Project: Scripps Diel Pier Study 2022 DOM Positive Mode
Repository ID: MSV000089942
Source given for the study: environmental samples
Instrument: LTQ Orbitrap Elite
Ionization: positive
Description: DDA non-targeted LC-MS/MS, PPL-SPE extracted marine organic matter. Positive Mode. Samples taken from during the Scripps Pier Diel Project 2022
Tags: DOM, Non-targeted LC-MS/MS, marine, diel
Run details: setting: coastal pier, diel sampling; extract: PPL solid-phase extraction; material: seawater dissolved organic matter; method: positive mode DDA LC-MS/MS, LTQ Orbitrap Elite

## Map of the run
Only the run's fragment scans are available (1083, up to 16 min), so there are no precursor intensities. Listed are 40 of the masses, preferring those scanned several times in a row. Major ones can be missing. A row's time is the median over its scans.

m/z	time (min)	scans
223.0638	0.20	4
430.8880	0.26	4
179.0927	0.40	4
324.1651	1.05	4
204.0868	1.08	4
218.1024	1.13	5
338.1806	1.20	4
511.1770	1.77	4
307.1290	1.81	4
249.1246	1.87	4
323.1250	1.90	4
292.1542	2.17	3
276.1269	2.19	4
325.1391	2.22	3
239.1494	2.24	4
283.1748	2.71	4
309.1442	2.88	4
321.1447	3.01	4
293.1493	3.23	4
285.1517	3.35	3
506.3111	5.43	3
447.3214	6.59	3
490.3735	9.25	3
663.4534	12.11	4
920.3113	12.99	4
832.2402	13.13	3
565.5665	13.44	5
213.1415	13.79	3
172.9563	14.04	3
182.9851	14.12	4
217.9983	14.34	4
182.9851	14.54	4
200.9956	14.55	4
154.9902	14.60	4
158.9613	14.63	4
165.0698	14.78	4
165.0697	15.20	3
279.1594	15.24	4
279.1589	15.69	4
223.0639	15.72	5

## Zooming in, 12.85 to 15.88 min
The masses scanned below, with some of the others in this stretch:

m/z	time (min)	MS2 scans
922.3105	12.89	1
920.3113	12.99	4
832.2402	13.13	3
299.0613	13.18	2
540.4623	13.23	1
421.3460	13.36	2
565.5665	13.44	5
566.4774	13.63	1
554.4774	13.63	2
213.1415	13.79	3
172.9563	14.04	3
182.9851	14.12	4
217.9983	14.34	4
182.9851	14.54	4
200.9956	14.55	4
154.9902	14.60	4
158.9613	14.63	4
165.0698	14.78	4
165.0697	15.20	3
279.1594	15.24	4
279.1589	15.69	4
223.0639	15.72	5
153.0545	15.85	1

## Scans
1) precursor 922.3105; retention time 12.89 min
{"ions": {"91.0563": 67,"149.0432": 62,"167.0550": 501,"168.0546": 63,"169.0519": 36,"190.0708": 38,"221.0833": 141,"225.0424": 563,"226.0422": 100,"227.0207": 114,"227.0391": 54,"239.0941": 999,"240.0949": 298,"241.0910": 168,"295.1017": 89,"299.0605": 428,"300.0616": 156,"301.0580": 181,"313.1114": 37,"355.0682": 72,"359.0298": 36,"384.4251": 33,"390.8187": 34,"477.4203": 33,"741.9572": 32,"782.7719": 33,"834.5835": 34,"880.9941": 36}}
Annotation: Reads as siloxane background ion.

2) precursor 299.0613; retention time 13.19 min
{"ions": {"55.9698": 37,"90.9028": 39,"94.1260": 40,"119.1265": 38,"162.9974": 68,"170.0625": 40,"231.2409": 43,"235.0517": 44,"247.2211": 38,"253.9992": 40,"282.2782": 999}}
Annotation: Best ion formula, uncertain: C22H7N2+. May be an in-source fragment.

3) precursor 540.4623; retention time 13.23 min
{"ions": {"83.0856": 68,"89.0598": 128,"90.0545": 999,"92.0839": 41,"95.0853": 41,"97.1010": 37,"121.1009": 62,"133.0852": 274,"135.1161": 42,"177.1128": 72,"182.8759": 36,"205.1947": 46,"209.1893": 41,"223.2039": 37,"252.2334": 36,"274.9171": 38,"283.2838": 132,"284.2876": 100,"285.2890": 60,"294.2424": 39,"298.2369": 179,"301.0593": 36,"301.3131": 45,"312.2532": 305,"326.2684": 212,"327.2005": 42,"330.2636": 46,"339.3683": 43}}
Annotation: Likely formula C32H61NO5 ([M+H]+, ion C32H62NO5+).
Peak assignments: 83.0856 C6H11+; 90.0545 C3H8NO2+; 95.0853 C7H11+; 121.1009 C9H13+; 135.1161 C10H15+; 205.1947 C15H25+; 209.1893 C14H25O+; 298.2369 C17H32NO3+; 312.2532 C18H34NO3+; 326.2684 C19H36NO3+; 330.2636 C18H36NO4+
Possible structures for C32H61NO5 [M+H]+ (probability): CC(C)CCCCCCCCCCCC(=O)OC(CCCCCCCCCC(C)C)CC(=O)NCC(=O)O, p=0.18; something else, p=0.82

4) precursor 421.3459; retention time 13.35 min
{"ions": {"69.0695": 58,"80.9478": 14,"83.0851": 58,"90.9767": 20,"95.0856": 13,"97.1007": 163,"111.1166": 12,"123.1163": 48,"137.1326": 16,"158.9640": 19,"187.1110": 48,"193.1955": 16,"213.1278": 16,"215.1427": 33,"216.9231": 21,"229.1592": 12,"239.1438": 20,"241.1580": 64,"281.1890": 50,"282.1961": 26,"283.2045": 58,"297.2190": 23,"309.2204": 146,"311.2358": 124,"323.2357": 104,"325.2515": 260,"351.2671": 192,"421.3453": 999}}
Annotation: Composition C30H45O+; not identified further.
Peak assignments: 69.0695 C5H9+; 83.0851 C6H11+; 95.0856 C7H11+; 97.1007 C7H13+; 111.1166 C8H15+; 123.1163 C9H15+; 137.1326 C10H17+; 187.1110 C13H15O+; 215.1427 C15H19O+; 241.1580 C17H21O+; 281.1890 C20H25O+; 283.2045 C20H27O+; 297.2190 C21H29O+; 309.2204 C22H29O+; 311.2358 C22H31O+; 323.2357 C23H31O+ loss of C7H14; 325.2515 C23H33O+ loss of C7H12; 351.2671 C25H35O+ loss of C5H10; 421.3453 C30H45O+ (precursor)

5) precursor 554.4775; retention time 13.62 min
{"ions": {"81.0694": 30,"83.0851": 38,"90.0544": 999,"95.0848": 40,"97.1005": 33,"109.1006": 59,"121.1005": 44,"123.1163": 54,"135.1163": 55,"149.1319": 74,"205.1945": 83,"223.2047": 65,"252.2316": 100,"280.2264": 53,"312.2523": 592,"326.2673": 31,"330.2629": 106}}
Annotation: Composition C33H64NO5+; not identified further. Likely class: Carboxylic acids and derivatives.
Peak assignments: 90.0544 C3H8NO2+; 109.1006 C8H13+; 121.1005 C9H13+; 123.1163 C9H15+; 135.1163 C10H15+; 149.1319 C11H17+; 205.1945 C15H25+; 223.2047 C15H27O+; 252.2316 C16H30NO+; 280.2264 C17H30NO2+; 312.2523 C18H34NO3+; 330.2629 C18H36NO4+

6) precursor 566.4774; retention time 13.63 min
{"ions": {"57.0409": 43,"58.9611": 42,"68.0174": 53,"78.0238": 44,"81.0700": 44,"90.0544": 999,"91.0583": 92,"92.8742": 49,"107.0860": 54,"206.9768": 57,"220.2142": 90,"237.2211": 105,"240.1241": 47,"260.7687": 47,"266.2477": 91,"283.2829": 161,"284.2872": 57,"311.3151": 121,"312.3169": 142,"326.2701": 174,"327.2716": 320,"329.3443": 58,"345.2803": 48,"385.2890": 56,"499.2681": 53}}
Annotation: Best ion formula, uncertain: C34H64NO5+.
Peak assignments: 81.0700 C6H9+; 90.0544 C3H8NO2+; 107.0860 C8H11+; 237.2211 C16H29O+; 266.2477 C17H32NO+

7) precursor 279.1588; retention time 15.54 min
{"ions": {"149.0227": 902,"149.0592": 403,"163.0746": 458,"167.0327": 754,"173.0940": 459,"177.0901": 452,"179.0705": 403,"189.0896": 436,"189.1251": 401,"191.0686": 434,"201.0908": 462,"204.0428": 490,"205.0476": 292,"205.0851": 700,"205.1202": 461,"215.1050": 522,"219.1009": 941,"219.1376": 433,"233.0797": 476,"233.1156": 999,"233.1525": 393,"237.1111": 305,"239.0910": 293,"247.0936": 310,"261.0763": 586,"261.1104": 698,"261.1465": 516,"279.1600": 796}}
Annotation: Likely formula C16H22O4 ([M+H]+, ion C16H23O4+).
Peak assignments: 149.0227 C8H5O3+; 149.0592 C9H9O2+; 163.0746 C10H11O2+; 167.0327 C8H7O4+; 177.0901 C11H13O2+; 179.0705 C10H11O3+; 189.0896 C12H13O2+ loss of C4H10O2; 191.0686 C11H11O3+ loss of C5H12O; 201.0908 C13H13O2+; 205.0851 C12H13O3+ loss of C4H10O; 215.1050 C14H15O2+; 219.1009 C13H15O3+ loss of C3H8O; 219.1376 C14H19O2+ loss of C2H4O2; 233.1156 C14H17O3+ loss of C2H6O; 233.1525 C15H21O2+ loss of CH2O2; 237.1111 C13H17O4+ loss of C3H6; 261.1465 C16H21O3+ loss of H2O; 279.1600 C16H23O4+ (precursor)
Possible structures for C16H22O4 [M+H]+ (probability): Dibutyl phthalate, CCCCOC(=O)c1ccccc1C(=O)OCCCC, p=0.14; something else, p=0.86

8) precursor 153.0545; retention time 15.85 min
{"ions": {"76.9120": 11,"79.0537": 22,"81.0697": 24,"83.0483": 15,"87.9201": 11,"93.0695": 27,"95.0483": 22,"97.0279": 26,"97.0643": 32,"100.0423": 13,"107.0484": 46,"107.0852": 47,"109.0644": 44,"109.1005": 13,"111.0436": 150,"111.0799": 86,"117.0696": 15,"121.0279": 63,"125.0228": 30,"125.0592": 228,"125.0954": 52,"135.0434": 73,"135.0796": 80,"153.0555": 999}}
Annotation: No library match. No formula scored well. Losses from the precursor: H2O to 135.0434, CO to 125.0592, CH4O to 121.0279, C2H2O to 111.0436. Fragments with one fitting formula: 125.0592 C7H9O2+, 125.0228 C6H5O3+, 111.0436 C6H7O2+, 109.0644 C7H9O+, 97.0643 C6H9O+, 97.0279 C5H5O2+, 93.0695 C7H9+, 81.0697 C6H9+, 79.0537 C6H7+.

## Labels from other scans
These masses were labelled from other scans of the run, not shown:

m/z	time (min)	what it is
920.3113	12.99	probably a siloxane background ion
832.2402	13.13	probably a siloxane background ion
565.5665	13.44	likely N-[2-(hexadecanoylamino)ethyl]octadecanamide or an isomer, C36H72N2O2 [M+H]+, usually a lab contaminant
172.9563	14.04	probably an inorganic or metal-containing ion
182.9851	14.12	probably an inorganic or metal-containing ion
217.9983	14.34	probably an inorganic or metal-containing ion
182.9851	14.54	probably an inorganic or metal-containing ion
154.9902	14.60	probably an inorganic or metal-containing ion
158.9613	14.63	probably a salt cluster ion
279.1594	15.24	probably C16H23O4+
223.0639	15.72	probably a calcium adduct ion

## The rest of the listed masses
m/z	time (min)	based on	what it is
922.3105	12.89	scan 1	probably a siloxane background ion
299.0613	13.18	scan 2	tentatively C22H7N2+
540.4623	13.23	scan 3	probably C32H61NO5 [M+H]+
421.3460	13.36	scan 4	C30H45O+
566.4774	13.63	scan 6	tentatively C34H64NO5+
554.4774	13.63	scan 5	C33H64NO5+
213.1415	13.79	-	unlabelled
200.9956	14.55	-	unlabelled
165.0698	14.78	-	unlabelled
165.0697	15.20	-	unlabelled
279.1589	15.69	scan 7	probably C16H22O4 [M+H]+
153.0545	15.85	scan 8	unlabelled